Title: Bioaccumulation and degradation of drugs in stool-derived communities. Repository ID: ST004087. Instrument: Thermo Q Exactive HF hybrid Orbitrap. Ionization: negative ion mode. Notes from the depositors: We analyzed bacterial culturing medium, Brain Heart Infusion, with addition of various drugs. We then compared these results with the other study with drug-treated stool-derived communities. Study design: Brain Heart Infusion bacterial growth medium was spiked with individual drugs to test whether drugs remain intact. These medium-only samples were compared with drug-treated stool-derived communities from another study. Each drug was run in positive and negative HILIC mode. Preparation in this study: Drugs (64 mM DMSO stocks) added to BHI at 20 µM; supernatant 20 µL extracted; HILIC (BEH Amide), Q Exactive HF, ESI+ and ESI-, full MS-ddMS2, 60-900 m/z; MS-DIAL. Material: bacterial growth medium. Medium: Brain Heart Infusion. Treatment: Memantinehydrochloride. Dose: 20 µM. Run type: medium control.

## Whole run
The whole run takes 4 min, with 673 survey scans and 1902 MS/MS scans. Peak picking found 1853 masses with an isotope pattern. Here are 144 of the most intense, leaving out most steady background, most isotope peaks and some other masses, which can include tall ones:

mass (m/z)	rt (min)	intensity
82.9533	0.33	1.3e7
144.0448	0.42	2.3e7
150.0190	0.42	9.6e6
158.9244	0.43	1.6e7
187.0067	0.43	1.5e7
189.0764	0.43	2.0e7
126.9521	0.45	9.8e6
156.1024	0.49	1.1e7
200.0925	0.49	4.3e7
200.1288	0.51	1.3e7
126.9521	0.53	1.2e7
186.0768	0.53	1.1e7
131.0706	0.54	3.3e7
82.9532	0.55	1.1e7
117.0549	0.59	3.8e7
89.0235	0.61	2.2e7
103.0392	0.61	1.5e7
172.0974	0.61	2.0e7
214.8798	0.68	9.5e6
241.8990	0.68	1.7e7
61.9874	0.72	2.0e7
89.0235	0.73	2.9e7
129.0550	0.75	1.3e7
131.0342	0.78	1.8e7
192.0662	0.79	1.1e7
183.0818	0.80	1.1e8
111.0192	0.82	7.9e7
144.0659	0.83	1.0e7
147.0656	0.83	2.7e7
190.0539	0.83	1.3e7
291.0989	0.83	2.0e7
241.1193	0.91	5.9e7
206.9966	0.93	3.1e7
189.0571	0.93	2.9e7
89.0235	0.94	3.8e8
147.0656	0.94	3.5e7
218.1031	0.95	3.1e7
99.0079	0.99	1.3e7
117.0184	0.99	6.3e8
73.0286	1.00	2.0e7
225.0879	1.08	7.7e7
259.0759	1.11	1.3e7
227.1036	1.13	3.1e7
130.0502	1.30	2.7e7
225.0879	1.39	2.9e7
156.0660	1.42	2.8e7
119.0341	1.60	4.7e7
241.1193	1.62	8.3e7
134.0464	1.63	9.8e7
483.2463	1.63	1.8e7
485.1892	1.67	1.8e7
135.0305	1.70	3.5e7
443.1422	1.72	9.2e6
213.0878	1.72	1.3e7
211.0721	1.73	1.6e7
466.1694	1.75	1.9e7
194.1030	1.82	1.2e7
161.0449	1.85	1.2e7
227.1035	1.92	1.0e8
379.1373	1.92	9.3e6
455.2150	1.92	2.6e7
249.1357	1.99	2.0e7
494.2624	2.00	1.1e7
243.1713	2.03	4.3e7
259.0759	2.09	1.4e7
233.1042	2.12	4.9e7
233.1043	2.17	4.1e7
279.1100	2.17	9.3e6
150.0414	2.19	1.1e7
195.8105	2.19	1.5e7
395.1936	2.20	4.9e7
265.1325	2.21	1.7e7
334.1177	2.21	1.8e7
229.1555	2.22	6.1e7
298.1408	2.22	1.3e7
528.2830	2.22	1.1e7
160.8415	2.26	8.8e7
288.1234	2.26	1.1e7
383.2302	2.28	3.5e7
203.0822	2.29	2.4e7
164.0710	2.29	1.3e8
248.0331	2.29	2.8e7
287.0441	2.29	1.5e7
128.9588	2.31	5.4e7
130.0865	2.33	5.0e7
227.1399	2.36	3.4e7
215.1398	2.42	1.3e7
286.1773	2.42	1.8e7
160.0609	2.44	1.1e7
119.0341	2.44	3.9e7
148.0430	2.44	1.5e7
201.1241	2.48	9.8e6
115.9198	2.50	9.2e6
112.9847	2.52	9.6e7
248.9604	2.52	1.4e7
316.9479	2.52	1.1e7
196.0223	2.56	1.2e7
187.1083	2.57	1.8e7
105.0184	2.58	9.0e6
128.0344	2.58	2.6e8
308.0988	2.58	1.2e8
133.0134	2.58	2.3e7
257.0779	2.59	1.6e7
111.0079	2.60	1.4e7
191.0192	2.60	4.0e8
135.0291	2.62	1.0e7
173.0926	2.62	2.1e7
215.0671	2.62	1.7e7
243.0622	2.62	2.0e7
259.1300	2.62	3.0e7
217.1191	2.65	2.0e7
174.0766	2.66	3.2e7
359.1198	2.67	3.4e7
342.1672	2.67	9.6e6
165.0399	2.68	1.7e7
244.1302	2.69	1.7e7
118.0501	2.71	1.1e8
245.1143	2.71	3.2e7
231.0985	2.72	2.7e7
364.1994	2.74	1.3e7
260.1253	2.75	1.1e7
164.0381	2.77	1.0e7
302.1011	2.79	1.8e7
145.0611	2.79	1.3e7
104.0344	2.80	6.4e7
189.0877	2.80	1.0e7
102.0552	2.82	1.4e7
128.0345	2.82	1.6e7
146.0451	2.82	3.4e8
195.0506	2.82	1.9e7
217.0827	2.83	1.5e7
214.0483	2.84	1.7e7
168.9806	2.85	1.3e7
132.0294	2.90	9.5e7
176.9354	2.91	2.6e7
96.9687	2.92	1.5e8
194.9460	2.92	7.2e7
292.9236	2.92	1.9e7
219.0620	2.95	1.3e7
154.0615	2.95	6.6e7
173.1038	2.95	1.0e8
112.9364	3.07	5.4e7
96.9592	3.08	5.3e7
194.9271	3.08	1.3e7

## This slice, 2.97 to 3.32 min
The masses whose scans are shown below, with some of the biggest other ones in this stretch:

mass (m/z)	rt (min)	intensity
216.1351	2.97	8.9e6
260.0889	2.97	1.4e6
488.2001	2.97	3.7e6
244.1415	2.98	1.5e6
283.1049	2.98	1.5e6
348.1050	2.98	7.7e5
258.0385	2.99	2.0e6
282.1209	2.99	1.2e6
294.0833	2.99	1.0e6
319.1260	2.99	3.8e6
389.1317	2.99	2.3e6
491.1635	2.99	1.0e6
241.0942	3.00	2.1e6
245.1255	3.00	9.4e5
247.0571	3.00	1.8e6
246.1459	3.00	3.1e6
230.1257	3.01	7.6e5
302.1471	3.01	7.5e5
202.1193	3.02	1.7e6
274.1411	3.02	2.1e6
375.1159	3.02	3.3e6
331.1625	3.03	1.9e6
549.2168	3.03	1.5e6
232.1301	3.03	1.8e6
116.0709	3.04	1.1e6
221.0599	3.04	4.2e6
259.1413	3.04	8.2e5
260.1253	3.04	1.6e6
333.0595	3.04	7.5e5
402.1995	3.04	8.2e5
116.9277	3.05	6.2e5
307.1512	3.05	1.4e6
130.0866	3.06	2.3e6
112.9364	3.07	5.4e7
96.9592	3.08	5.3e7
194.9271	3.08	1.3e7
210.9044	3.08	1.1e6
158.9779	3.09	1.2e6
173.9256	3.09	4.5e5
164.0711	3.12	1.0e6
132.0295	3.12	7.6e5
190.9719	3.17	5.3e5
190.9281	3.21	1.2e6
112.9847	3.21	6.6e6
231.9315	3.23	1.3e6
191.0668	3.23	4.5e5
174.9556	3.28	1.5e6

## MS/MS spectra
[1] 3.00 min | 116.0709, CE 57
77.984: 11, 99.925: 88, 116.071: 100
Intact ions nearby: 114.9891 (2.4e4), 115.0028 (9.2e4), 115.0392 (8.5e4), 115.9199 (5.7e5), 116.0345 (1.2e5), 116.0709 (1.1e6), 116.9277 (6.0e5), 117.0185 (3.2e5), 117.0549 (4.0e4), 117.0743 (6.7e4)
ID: Ion formula probably C5H10NO2-. A better scan would help confirm this.

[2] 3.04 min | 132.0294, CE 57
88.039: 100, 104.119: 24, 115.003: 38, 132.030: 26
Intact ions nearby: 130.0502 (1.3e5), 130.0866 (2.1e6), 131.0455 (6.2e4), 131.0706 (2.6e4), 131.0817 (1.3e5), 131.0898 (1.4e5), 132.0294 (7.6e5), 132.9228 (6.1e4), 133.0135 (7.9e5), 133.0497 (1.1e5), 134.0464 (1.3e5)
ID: Ion C4H6NO4-, likely [M-H]- of C4H7NO4; structure open. A better scan would help confirm this.
Fragment ions: 88.039 = C3H6NO2- loss of CO2; 115.003 = C4H3O4- loss of NH3; 132.030 = C4H6NO4- (precursor)
Candidates for C4H7NO4 [M-H]-, with the chance of each: 37% Aspartic acid, NC(CC(=O)O)C(=O)O; 10% Iminodiacetic acid, O=C(O)CNCC(=O)O; 53% other

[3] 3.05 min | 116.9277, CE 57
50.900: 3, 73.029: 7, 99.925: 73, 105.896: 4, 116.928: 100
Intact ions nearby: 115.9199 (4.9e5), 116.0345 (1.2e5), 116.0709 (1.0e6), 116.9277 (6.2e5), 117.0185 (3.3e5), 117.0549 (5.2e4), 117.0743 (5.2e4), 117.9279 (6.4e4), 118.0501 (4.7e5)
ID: Likely inorganic or metal-containing ion.

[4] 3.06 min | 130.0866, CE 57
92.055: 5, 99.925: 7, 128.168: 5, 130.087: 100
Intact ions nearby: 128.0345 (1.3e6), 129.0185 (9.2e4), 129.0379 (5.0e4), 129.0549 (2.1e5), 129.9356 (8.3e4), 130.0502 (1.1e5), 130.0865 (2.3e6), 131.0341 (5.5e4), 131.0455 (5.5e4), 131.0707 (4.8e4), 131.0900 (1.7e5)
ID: Ion formula probably C6H12NO2-.

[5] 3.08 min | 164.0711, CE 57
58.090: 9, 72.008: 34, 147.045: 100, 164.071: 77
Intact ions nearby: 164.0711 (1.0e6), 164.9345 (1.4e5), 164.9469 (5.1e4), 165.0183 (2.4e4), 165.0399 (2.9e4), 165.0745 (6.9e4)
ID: Ion C9H10NO2-, likely [M-H]- of C9H11NO2; structure open.
Fragment ions: 72.008 = C2H2NO2- loss of C7H8; 147.045 = C9H7O2- loss of NH3; 164.071 = C9H10NO2- (precursor)
Candidates for C9H11NO2 [M-H]-, with the chance of each: 30% Phenylalanine, NC(Cc1ccccc1)C(=O)O; 70% other

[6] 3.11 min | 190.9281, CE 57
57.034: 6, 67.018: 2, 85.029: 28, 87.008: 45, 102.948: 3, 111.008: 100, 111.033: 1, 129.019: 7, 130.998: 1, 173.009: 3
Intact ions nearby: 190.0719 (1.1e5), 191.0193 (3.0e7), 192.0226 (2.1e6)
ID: Likely inorganic or metal-containing ion. A better scan would help confirm this. The spectrum may be mixed.

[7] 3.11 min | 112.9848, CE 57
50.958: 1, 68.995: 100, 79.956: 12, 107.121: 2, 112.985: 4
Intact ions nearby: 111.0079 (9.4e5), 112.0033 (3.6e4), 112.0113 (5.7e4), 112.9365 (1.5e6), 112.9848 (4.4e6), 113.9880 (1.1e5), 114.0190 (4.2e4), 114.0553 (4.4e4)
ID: Tentatively Trifluoroacetic acid, O=C(O)C(F)(F)F (C2HF3O2, [M-H]-).
Fragment ions: 68.995 = CF3- loss of CO2; 112.985 = C2F3O2- (precursor)
Candidates for C2HF3O2 [M-H]-, with the chance of each: 60% Trifluoroacetic acid, O=C(O)C(F)(F)F; 40% other

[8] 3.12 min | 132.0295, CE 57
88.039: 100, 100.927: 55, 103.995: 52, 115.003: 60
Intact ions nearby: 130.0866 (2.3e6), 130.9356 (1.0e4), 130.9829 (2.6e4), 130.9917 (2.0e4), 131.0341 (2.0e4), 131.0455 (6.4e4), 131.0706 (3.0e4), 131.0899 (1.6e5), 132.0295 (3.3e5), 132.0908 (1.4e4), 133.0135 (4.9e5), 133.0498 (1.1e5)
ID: Tentatively Aspartic acid, NC(CC(=O)O)C(=O)O (C4H7NO4, [M-H]-). Likely class: Carboxylic acids and derivatives.
Fragment ions: 88.039 = C3H6NO2- loss of CO2; 115.003 = C4H3O4- loss of NH3
Candidates for C4H7NO4 [M-H]-, with the chance of each: 60% Aspartic acid, NC(CC(=O)O)C(=O)O; 5% Iminodiacetic acid, O=C(O)CNCC(=O)O; 35% other

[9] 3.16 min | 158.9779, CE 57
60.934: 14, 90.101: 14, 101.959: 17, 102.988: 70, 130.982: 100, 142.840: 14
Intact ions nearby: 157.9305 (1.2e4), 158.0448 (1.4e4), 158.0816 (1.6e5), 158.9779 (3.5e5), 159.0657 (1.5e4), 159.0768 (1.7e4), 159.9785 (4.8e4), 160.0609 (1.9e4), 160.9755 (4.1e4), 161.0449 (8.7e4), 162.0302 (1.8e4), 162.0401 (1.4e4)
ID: Likely magnesium adduct ion: MgC3H3O6-. A better scan would help confirm this.

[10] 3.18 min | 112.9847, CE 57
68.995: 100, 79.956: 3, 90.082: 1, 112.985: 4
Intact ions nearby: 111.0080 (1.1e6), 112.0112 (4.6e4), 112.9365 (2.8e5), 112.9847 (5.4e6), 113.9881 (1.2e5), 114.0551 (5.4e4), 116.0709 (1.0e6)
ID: Tentatively Trifluoroacetic acid, O=C(O)C(F)(F)F (C2HF3O2, [M-H]-).
Fragment ions: 68.995 = CF3- loss of CO2; 112.985 = C2F3O2- (precursor)
Candidates for C2HF3O2 [M-H]-, with the chance of each: 60% Trifluoroacetic acid, O=C(O)C(F)(F)F; 40% other

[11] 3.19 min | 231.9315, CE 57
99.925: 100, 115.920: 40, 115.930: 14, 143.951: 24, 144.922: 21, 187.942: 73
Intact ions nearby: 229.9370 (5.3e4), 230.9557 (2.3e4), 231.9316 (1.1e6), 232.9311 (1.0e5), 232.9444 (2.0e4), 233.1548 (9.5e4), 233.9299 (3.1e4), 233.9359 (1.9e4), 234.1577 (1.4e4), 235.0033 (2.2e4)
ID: Likely inorganic or metal-containing ion.

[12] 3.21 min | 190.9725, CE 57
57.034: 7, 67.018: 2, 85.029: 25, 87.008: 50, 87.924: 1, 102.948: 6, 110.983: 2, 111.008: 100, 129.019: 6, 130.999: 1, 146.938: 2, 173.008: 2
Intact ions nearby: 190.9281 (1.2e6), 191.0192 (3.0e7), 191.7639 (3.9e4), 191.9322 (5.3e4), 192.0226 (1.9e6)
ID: No confident formula. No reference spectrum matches. The spectrum may be mixed.

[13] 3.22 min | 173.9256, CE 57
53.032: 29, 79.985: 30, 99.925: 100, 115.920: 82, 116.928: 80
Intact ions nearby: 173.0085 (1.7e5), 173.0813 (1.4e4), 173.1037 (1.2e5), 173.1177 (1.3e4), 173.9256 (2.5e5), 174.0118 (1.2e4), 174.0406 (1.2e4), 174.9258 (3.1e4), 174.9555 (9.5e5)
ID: Likely metal adduct ion.

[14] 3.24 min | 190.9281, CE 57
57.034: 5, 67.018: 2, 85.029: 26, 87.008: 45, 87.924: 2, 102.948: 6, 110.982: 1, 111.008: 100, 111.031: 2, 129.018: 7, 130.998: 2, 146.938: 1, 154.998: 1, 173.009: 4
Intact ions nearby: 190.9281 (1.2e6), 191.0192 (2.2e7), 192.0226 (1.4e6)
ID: Likely inorganic or metal-containing ion. A better scan would help confirm this. The spectrum may be mixed.

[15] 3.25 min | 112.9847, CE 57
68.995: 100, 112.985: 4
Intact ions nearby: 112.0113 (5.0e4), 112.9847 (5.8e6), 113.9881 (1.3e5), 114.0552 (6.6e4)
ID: Likely Trifluoroacetic acid, O=C(O)C(F)(F)F (C2HF3O2, [M-H]-). Likely class: Carboxylic acids and derivatives. A better scan would help confirm this.
Fragment ions: 68.995 = CF3- loss of CO2; 112.985 = C2F3O2- (precursor)
Candidates for C2HF3O2 [M-H]-, with the chance of each: 77% Trifluoroacetic acid, O=C(O)C(F)(F)F; 23% other

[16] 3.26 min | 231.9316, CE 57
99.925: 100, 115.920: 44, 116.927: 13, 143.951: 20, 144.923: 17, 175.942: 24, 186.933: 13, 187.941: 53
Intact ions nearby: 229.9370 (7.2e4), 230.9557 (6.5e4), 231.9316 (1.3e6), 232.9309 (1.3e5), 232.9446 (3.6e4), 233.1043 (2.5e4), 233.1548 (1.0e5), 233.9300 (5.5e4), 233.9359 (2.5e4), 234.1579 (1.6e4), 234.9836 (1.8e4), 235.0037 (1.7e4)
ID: Likely inorganic or metal-containing ion.

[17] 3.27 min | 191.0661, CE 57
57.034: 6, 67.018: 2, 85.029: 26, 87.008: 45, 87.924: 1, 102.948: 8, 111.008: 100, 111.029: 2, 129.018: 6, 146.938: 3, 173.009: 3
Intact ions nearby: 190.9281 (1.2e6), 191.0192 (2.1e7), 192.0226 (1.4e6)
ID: Ion formula probably C6H11N2O5-. The spectrum may be mixed.
Fragment ions: 57.034 = C3H5O-; 85.029 = C4H5O2-; 87.008 = C3H3O3-; 111.008 = C5H3O3-; 129.018 = C5H5O4- loss of CH6N2O

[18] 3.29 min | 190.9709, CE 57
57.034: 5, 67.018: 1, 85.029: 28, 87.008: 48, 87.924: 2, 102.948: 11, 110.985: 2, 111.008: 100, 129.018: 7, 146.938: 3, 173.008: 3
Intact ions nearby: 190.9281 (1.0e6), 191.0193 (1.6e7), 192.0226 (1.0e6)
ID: No confident formula. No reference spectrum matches. The spectrum may be mixed.

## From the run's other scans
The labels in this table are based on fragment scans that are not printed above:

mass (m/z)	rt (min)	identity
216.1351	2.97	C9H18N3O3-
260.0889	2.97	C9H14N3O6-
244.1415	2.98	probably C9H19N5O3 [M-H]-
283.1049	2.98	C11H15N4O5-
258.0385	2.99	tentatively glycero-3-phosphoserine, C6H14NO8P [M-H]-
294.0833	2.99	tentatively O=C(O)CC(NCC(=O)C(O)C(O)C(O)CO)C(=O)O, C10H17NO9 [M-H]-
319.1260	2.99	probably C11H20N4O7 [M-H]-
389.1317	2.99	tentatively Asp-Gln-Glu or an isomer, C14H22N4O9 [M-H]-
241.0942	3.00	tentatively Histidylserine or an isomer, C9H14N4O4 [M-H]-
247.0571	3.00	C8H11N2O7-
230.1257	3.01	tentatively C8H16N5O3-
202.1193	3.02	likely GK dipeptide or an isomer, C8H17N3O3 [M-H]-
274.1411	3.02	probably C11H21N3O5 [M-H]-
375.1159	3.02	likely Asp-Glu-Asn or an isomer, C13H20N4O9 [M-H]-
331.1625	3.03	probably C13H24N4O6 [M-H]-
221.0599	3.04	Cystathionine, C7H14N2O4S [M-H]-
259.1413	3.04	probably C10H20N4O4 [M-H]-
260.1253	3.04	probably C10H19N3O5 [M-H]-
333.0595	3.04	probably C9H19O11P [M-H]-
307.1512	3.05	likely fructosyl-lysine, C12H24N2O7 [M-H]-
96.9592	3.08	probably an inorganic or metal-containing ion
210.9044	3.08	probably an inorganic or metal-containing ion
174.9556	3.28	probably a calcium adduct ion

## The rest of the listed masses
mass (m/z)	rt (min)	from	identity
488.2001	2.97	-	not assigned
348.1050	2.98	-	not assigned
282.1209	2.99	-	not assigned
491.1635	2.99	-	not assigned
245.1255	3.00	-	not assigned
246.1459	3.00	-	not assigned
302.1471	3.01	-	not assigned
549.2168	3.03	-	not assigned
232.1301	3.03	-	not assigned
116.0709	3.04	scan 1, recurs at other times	tentatively C5H10NO2- (perhaps background, or a peak's tail)
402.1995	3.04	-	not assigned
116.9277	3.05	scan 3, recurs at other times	probably an inorganic or metal-containing ion (perhaps background, or a peak's tail)
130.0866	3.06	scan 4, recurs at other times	tentatively C6H12NO2- (perhaps background, or a peak's tail)
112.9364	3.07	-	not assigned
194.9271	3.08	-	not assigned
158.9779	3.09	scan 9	probably a magnesium adduct ion
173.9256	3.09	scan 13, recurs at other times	probably a metal adduct ion (perhaps background, or a peak's tail)
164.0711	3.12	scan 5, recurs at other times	probably C9H11NO2 [M-H]- (perhaps background, or a peak's tail)
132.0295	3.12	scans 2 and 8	tentatively Aspartic acid, C4H7NO4 [M-H]-
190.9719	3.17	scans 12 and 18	not assigned
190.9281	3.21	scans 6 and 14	probably an inorganic or metal-containing ion
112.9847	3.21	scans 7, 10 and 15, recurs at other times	likely Trifluoroacetic acid, C2HF3O2 [M-H]-, usually a lab contaminant (perhaps background, or a peak's tail)
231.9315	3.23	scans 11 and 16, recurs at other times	probably an inorganic or metal-containing ion (perhaps background, or a peak's tail)
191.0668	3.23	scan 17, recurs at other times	tentatively C6H11N2O5- (the spectrum may be mixed) (perhaps background, or a peak's tail)